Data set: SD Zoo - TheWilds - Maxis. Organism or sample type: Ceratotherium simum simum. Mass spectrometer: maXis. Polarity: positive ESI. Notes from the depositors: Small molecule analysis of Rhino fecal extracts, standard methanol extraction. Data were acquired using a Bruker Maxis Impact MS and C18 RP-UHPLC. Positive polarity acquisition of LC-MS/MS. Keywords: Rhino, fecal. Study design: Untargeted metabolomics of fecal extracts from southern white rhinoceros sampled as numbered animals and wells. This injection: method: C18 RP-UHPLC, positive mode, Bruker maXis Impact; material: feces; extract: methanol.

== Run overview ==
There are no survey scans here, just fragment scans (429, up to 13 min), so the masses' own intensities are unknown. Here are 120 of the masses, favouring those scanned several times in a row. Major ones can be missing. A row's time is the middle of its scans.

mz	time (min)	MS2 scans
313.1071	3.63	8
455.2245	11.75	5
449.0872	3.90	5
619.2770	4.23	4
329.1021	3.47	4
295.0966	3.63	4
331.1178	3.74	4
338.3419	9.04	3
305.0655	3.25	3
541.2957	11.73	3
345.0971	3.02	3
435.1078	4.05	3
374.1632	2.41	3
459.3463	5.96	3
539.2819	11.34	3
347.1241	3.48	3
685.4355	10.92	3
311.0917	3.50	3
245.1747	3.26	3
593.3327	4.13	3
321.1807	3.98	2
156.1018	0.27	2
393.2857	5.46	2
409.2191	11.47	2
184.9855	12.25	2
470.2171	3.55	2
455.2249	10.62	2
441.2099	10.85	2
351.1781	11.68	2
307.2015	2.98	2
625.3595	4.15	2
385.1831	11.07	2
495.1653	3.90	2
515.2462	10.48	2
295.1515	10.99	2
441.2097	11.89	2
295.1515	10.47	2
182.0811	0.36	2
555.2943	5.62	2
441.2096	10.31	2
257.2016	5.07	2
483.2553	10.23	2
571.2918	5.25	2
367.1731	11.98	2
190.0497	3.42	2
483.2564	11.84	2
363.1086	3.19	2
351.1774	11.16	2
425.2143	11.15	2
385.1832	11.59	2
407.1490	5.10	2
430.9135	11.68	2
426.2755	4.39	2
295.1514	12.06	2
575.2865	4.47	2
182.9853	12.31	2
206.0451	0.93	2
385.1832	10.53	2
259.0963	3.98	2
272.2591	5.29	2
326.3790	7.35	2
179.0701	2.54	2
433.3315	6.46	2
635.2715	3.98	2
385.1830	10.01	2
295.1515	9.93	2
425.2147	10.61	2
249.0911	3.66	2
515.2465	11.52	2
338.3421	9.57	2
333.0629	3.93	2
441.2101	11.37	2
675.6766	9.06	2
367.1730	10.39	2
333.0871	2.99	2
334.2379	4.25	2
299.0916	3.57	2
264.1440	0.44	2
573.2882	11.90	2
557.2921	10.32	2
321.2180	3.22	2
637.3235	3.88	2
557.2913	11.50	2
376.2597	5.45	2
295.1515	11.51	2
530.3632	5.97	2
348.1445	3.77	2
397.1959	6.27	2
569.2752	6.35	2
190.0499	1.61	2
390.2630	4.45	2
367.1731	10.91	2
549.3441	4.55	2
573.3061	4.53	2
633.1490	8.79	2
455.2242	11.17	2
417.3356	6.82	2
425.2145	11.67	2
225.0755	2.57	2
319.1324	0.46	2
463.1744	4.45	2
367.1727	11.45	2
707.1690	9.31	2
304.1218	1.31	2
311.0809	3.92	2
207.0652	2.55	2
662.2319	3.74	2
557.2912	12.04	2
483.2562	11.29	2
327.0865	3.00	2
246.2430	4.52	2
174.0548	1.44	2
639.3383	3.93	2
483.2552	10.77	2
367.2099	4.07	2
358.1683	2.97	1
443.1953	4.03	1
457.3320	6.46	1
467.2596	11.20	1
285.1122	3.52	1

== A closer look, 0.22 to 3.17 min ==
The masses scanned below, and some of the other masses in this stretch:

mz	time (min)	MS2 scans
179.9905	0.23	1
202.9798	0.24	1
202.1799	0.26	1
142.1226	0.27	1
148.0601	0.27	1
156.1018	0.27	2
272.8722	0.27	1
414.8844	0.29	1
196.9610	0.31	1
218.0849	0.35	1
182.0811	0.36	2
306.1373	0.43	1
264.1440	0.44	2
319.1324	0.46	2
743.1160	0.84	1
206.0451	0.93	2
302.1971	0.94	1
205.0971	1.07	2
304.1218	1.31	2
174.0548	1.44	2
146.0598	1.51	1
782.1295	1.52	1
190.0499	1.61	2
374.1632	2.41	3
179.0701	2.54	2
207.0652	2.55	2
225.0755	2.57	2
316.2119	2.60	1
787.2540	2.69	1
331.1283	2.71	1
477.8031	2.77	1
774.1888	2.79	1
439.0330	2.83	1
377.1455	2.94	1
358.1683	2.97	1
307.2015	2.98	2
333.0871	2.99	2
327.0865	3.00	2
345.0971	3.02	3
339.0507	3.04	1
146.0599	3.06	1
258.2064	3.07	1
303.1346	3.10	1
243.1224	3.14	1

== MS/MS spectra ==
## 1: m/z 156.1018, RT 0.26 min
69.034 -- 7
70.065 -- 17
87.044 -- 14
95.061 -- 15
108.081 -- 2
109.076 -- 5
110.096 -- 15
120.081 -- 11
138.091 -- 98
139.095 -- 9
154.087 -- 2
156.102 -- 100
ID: Ion C8H14NO2+, likely [M+H]+ of C8H13NO2; structure open. (p = 0.99).
Ranked candidates for C8H13NO2 [M+H]+:
  Laburninic acid, O=C(O)C1CCN2CCCC12: 32%
  not listed: 68%
Peaks:
  69.034 C4H5O+ loss of C4H9NO
  70.065 C4H8N+ loss of C4H6O2
  87.044 C4H7O2+ loss of C4H7N
  110.096 C7H12N+ loss of CH2O2
  120.081 C8H10N+ loss of 2 H2O
  138.091 C8H12NO+ loss of H2O
  156.102 C8H14NO2+ (precursor)

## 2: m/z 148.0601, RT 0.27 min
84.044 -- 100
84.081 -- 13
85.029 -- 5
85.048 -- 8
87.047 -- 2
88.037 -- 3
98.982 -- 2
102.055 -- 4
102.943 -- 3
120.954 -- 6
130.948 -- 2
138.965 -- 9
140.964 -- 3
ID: Tentatively glutamic acid, NC(CCC(=O)O)C(=O)O (C5H9NO4, [M+H]+). (p = 0.62). Class: Carboxylic acids and derivatives. A better scan would help confirm this.
Ranked candidates for C5H9NO4 [M+H]+:
  glutamic acid, NC(CCC(=O)O)C(=O)O: 62%
  4-amino-4-(dioxiran-3-yl)butanoic acid, NC(CCC(=O)O)C1OO1: 3%
  not listed: 35%
Peaks:
  84.044 C4H6NO+ loss of CH2O2 + H2O
  85.029 C4H5O2+ loss of CH5NO2
  102.055 C4H8NO2+ loss of CH2O2

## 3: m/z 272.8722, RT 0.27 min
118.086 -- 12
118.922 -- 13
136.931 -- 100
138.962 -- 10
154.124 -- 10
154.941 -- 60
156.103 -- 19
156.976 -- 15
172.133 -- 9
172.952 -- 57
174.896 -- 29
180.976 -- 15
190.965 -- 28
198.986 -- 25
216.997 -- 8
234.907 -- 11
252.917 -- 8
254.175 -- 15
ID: Reads as inorganic or metal-containing ion. (p = 0.80)

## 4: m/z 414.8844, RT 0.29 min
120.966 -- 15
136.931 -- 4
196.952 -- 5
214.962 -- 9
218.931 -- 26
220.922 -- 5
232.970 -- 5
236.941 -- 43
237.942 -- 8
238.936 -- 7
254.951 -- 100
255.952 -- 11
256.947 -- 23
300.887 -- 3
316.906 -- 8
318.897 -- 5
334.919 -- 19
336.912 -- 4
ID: Reads as inorganic or metal-containing ion. (p = 0.80)

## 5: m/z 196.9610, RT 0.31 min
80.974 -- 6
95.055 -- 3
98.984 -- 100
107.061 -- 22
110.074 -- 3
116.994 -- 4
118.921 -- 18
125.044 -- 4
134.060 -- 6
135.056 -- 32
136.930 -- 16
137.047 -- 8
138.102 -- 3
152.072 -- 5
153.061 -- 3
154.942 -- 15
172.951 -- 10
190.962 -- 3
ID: Reads as inorganic or metal-containing ion. (p = 0.80)

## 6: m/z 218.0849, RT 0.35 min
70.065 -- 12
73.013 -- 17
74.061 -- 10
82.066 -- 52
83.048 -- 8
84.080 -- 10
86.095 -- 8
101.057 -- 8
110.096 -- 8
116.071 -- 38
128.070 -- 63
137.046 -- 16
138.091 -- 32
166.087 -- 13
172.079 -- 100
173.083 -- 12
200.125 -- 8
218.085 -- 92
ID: Ion C9H16NO3S+, likely [M+H]+ of C9H15NO3S; structure open. (p = 0.90). Class: Carboxylic acids and derivatives.
Ranked candidates for C9H15NO3S [M+H]+:
  Captopril, CC(CS)C(=O)N1CCCC1C(=O)O: 36%
  CC(CN1CCCC1C(=O)O)C(=O)S: 5%
  not listed: 59%
Peaks:
  70.065 C4H8N+
  74.061 C3H8NO+
  82.066 C5H8N+
  84.080 C5H10N+
  110.096 C7H12N+
  116.071 C5H10NO2+
  128.070 C6H10NO2+ loss of C3H6OS
  138.091 C8H12NO+ loss of CH4O2S
  166.087 C9H12NO2+
  172.079 C8H14NOS+ loss of CH2O2
  218.085 C9H16NO3S+ (precursor)

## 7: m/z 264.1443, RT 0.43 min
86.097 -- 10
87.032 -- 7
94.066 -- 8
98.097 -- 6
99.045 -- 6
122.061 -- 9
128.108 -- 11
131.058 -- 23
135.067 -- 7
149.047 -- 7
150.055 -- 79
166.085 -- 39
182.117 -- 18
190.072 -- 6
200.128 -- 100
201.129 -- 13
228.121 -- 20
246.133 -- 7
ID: Ion C11H22NO6+, likely [M+H]+ of C11H21NO6; structure open. (p = 0.92). Class: Carboxylic acids and derivatives.
Ranked candidates for C11H21NO6 [M+H]+:
  CC(C)CC(NCC(=O)C(O)C(O)CO)C(=O)O: 12%
  CC(C)CC(NCC1(O)OCC(O)C1O)C(=O)O (in silico): 11%
  not listed: 77%
Peaks:
  86.097 C5H12N+
  98.097 C6H12N+
  99.045 C5H7O2+
  128.108 C7H14NO+
  150.055 C8H8NO2+
  182.117 C10H16NO2+
  190.072 C7H12NO5+ loss of C4H10O
  200.128 C10H18NO3+ loss of CH2O2 + H2O

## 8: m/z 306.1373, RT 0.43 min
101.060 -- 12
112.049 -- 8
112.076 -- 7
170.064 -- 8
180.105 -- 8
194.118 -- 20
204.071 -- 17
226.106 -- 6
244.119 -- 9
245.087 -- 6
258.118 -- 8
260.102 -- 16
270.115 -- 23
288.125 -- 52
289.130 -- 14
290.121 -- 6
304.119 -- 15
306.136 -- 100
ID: Candidate ion formulas, none certain: C13H24NO5S+ 0.74. Top candidate: [M+H]+ of C13H23NO5S. Assuming C13H24NO5S+: fragments: 288.125 C13H22NO4S+, 270.115 C13H20NO3S+, 244.119 C11H18NO5+, 194.118 C11H16NO2+, 180.105 C7H18NO2S+, 170.064 C8H12NOS+, 112.076 C6H10NO+, 101.060 C5H9O2+. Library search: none.

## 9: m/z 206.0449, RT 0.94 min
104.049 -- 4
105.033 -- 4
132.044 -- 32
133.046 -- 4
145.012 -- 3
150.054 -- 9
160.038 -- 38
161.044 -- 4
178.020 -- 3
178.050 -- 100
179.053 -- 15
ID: Level 2: xanthurenic acid | C10H7NO4 | [M+H]+ | O=C(O)c1cc(O)c2cccc(O)c2n1. (Quinolines and derivatives).
Peaks:
  104.049 C7H6N+
  132.044 C8H6NO+ loss of C2H2O3
  160.038 C9H6NO2+ loss of CH2O2
  178.050 C9H8NO3+ loss of CO

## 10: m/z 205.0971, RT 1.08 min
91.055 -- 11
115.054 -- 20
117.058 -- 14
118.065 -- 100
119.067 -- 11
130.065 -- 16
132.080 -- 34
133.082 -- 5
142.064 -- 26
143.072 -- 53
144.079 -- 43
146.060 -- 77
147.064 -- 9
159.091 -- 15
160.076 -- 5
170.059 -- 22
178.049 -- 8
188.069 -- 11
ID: C11H12N2O2, seen as [M+H]+. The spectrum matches Tryptophan, C(c1c[nH]c2ccccc12)C(N)C(=O)O (MSI level 2). (Organoheterocyclic compounds / Indoles and derivatives).
Peaks:
  91.055 C7H7+
  115.054 C9H7+ loss of C2H6N2O2
  117.058 C8H7N+•
  118.065 C8H8N+ (piece *c1c[nH]c2ccccc12)
  130.065 C9H8N+ indolylmethyl (quinolinium)
  132.080 C9H10N+ (piece *Cc1c[nH]c2ccccc12)
  142.064 C10H8N+ loss of CH5NO2
  143.072 C10H9N+•
  146.060 C9H8NO+ loss of C2H5NO
  159.091 C10H11N2+ tryptophan immonium
  170.059 C11H8NO+ loss of H2O + NH3

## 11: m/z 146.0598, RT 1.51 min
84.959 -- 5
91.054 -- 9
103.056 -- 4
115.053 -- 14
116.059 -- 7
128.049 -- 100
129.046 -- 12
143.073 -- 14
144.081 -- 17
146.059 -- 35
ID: Composition C9H8NO+; not identified further. (p = 0.98). Class: Isoquinolines and derivatives. A better scan would help confirm this.
Peaks:
  91.054 C7H7+ loss of C2HNO
  128.049 C9H6N+ loss of H2O
  146.059 C9H8NO+ (precursor)

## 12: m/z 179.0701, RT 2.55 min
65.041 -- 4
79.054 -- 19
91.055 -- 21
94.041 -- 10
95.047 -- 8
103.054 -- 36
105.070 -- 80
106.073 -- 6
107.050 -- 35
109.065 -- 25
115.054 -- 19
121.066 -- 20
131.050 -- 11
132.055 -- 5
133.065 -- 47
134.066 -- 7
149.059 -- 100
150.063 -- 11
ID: Composition C10H11O3+; not identified further. (p = 1.00).
Peaks:
  79.054 C6H7+
  91.055 C7H7+ loss of C3H4O3
  94.041 C6H6O+•
  103.054 C8H7+ loss of C2H4O3
  105.070 C8H9+ loss of C2H2O3
  107.050 C7H7O+ loss of C3H4O2
  109.065 C7H9O+ loss of C3H2O2
  115.054 C9H7+ loss of CH2O2 + H2O
  121.066 C8H9O+ loss of C2H2O2
  131.050 C9H7O+ loss of CH4O2
  133.065 C9H9O+ loss of CH2O2
  149.059 C9H9O2+ loss of CH2O

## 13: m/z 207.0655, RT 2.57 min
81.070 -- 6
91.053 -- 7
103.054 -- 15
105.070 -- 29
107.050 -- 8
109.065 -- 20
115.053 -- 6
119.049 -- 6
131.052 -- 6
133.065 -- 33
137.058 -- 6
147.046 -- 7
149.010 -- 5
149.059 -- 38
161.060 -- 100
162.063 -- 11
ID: Ion C11H11O4+, likely [M+H]+ of C11H10O4; structure open. (p = 0.74).
Peaks:
  103.054 C8H7+
  105.070 C8H9+
  107.050 C7H7O+
  109.065 C7H9O+ loss of C4H2O3
  119.049 C8H7O+ loss of C3H4O3
  133.065 C9H9O+ loss of C2H2O3
  149.059 C9H9O2+ loss of C2H2O2
  161.060 C10H9O2+ loss of CH2O2

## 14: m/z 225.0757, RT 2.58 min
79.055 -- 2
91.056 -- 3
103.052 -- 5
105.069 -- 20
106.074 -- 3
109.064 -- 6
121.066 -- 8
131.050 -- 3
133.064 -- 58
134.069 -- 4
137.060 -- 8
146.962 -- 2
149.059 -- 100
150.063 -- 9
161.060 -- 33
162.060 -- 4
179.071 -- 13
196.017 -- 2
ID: Ion C11H13O5+, likely [M+H]+ of C11H12O5; structure open. (p = 0.99).
Peaks:
  105.069 C8H9+
  109.064 C7H9O+
  121.066 C8H9O+
  133.064 C9H9O+ loss of C2H4O4
  137.060 C8H9O2+ loss of C3H4O3
  149.059 C9H9O2+ loss of C2H4O3
  161.060 C10H9O2+ loss of CH2O2 + H2O

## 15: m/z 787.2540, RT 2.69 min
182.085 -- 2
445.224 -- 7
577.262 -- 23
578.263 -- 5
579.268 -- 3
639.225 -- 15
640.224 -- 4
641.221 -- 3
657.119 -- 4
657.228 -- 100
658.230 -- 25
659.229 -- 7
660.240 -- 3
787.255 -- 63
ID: Ion formula probably C31H44N6O16P+.

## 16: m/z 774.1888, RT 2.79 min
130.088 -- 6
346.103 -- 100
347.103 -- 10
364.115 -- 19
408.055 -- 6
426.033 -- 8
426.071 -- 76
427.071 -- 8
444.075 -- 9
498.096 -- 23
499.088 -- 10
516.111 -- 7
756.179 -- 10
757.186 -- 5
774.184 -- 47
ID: Tentatively CC(OP(=O)(O)OCC(O)C(O)C(O)Cn1c2cc(=O)ccc-2cc2c(O)nc(O)nc21)C(=O)NC(CCC(=O)NC(CCC(=O)O)C(=O)O)C(=O)O (C29H36N5O18P, [M+H]+). (p = 0.56). Class: Carboxylic acids and derivatives.
Ranked candidates for C29H36N5O18P [M+H]+:
  CC(OP(=O)(O)OCC(O)C(O)C(O)Cn1c2cc(=O)ccc-2cc2c(O)nc(O)nc21)C(=O)NC(CCC(=O)NC(CCC(=O)O)C(=O)O)C(=O)O: 56%
  not listed: 44%
Peaks:
  346.103 C16H16N3O6+
  426.071 C16H17N3O9P+
  756.179 C29H35N5O17P+ loss of H2O
  774.184 C29H37N5O18P+ (precursor)

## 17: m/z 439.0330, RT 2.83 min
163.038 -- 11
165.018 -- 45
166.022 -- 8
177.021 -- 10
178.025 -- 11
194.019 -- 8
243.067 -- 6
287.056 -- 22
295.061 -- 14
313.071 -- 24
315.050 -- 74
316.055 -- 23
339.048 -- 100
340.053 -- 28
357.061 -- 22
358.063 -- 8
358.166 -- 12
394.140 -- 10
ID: Ion formula probably C18H15O11S+. (p = 0.81).
Peaks:
  163.038 C9H7O3+
  165.018 C8H5O4+
  177.021 C6H9O4S+
  287.056 C15H11O6+
  295.061 C17H11O5+
  313.071 C17H13O6+
  315.050 C16H11O7+
  357.061 C18H13O8+ loss of H2O3S

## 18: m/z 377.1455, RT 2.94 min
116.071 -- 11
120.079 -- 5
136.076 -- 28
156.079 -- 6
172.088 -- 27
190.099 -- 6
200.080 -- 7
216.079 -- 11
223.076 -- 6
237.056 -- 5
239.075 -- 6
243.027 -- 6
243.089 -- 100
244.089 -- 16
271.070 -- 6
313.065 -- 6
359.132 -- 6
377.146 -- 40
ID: Riboflavin, Cc1cc2nc3c(=O)[nH]c(=O)nc-3n(CC(O)C(O)C(O)CO)c2cc1C; C17H20N4O6, [M+H]+. No standard was run. (p = 0.91). Class: Pteridines and derivatives.
Ranked candidates for C17H20N4O6 [M+H]+:
  Riboflavin, Cc1cc2nc3c(=O)[nH]c(=O)nc-3n(CC(O)C(O)C(O)CO)c2cc1C: 91%
  not listed: 9%
Peaks:
  116.071 C5H10NO2+
  136.076 C8H10NO+
  172.088 C10H10N3+
  216.079 C13H12O3+•
  223.076 C15H11O2+
  237.056 C15H9O3+
  243.089 C12H11N4O2+ (piece *n1c2nc(=O)[nH]c(=O)c-2nc2cc(C)c(C)cc21)
  377.146 C17H21N4O6+ (precursor)

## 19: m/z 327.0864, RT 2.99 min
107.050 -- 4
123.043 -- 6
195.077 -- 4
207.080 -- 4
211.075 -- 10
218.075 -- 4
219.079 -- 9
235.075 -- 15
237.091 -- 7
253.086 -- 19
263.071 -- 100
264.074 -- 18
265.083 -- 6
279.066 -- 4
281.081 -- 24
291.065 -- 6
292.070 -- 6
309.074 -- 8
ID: Ion C18H15O6+, likely [M+H]+ of C18H14O6; structure open. (p = 0.85).
Peaks:
  207.080 C15H11O+
  211.075 C14H11O2+
  235.075 C16H11O2+ loss of C2H4O4
  237.091 C16H13O2+ loss of C2H2O4
  253.086 C16H13O3+ loss of C2H2O3
  263.071 C17H11O3+ loss of CH2O2 + H2O
  279.066 C17H11O4+ loss of CH4O2
  281.081 C17H13O4+ loss of CH2O2
  291.065 C18H11O4+ loss of 2 H2O

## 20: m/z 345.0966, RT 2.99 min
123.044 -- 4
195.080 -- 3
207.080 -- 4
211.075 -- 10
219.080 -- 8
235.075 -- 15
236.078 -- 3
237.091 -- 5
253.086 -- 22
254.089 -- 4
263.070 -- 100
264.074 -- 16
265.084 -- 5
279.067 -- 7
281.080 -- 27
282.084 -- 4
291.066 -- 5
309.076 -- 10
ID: Ion C18H17O7+, likely [M+H]+ of C18H16O7; structure open. (p = 0.99).
Peaks:
  207.080 C15H11O+
  211.075 C14H11O2+
  219.080 C16H11O+
  235.075 C16H11O2+
  237.091 C16H13O2+
  253.086 C16H13O3+ loss of C2H4O4
  263.070 C17H11O3+
  281.080 C17H13O4+ loss of CH2O2 + H2O
  291.066 C18H11O4+ loss of 3 H2O
  309.076 C18H13O5+ loss of 2 H2O

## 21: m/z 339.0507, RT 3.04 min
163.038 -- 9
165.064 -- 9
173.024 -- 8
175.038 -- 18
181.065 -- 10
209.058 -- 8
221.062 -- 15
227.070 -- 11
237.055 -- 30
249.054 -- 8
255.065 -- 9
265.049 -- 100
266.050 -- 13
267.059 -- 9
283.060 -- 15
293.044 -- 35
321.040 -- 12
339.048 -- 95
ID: Ion formula probably C18H11O7+. (p = 0.90).
Ranked candidates for C18H10O7 [M+H]+:
  Versicolorin A, O=C1c2cc(O)cc(O)c2C(=O)c2c1cc1c(c2O)C2C=COC2O1: 15%
  not listed: 85%
Peaks:
  237.055 C15H9O3+
  249.054 C16H9O3+ loss of C2H2O4
  255.065 C15H11O4+ loss of C3O3
  265.049 C16H9O4+ loss of C2H2O3
  283.060 C16H11O5+ loss of C2O2
  293.044 C17H9O5+ loss of CH2O2
  339.048 C18H11O7+ (precursor)

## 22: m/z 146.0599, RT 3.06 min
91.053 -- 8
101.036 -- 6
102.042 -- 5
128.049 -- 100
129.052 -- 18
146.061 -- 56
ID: Composition C9H8NO+; not identified further. A better scan would help confirm this. (p = 0.98).
Peaks:
  128.049 C9H6N+ loss of H2O
  146.061 C9H8NO+ (precursor)

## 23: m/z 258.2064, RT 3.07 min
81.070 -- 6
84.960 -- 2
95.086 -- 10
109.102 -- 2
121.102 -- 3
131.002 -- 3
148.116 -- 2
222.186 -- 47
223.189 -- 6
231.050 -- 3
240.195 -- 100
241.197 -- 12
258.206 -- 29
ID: Ion C14H28NO3+, likely [M+H]+ of C14H27NO3; structure open. (p = 0.93).
Ranked candidates for C14H27NO3 [M+H]+:
  CC1NC(CCCCCCCC(=O)O)CCC1O: 21%
  not listed: 79%
Peaks:
  81.070 C6H9+
  95.086 C7H11+
  222.186 C14H24NO+ loss of 2 H2O
  240.195 C14H26NO2+ loss of H2O
  258.206 C14H28NO3+ (precursor)

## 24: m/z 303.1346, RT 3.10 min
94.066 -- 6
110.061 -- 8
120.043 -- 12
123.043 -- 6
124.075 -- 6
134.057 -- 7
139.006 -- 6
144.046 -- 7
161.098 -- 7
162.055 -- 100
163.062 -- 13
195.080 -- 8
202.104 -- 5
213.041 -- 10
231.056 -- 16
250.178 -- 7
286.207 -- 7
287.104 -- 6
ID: Ion C16H19N2O4+, likely [M+H]+ of C16H18N2O4; structure open. A better scan would help confirm this. (p = 0.71).
Peaks:
  124.075 C7H10NO+
  162.055 C9H8NO2+
  163.062 C9H9NO2+•
  287.104 C15H15N2O4+ loss of CH4

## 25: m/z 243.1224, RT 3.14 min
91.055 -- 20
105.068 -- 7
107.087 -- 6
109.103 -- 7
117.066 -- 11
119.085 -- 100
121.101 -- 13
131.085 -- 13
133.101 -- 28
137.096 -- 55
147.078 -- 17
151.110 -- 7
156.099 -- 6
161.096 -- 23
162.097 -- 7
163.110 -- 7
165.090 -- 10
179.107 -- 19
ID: Ion C12H19O5+, likely [M+H]+ of C12H18O5; structure open. (p = 0.95).
Peaks:
  91.055 C7H7+
  119.085 C9H11+
  121.101 C9H13+
  131.085 C10H11+
  133.101 C10H13+
  137.096 C9H13O+
  161.096 C11H13O+
  165.090 C10H13O2+ loss of C2H6O3
  179.107 C11H15O2+ loss of CH2O2 + H2O

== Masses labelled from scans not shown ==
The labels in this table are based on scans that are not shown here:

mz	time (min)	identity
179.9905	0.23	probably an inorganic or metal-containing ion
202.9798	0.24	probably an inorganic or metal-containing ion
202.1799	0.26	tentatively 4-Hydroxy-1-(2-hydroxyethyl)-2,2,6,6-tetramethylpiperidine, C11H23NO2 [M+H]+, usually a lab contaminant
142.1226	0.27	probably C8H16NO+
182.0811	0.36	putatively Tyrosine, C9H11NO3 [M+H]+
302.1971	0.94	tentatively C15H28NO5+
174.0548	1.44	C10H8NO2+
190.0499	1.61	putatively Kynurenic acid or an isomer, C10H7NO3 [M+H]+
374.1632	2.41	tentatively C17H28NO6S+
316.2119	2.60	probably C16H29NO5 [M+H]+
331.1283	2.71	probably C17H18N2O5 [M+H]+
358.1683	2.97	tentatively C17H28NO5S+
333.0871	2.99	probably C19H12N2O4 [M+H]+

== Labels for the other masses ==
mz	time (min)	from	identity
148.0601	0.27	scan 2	tentatively glutamic acid, C5H9NO4 [M+H]+
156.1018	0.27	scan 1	probably C8H13NO2 [M+H]+
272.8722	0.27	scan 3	probably an inorganic or metal-containing ion
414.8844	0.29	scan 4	probably an inorganic or metal-containing ion
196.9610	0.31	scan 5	probably an inorganic or metal-containing ion
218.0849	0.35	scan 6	probably C9H15NO3S [M+H]+
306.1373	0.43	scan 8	unknown
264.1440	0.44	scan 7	probably C11H21NO6 [M+H]+
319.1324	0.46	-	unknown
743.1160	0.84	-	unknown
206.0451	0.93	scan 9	putatively xanthurenic acid, C10H7NO4 [M+H]+
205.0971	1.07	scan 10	putatively Tryptophan, C11H12N2O2 [M+H]+
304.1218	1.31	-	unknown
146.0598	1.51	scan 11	probably C9H8NO+
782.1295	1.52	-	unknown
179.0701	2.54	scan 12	C10H11O3+
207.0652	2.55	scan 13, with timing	probably [M+H-H2O]+ of the molecule that gives 225.0755 (C11H12O5)
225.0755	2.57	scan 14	probably C11H12O5 [M+H]+
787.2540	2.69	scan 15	tentatively C31H44N6O16P+
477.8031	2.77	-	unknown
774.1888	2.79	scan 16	tentatively CC(OP(=O)(O)OCC(O)C(O)C(O)Cn1c2cc(=O)ccc-2cc2c(O)nc(O)nc21)C(=O)NC(CCC(=O)NC(CCC(=O)O)C(=O)O)C(=O)O, C29H36N5O18P [M+H]+
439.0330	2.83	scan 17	tentatively C18H15O11S+
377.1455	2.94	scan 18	Riboflavin, C17H20N4O6 [M+H]+
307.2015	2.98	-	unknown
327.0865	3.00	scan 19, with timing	probably [M+H-H2O]+ of the molecule that gives 345.0971 (C18H16O7)
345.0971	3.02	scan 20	probably C18H16O7 [M+H]+
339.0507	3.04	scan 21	tentatively C18H11O7+
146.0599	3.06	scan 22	probably C9H8NO+
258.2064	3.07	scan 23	probably C14H27NO3 [M+H]+
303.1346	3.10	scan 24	probably C16H18N2O4 [M+H]+
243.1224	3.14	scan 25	probably C12H18O5 [M+H]+

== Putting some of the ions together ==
- At 2.57 min, 2 masses probably come from one molecule, C11H12O5: 225.0755 [M+H]+ and 207.0652 [M+H-H2O]+.
- At 3.02 min, 2 masses probably come from one molecule, C18H16O7: 345.0971 [M+H]+ and 327.0865 [M+H-H2O]+.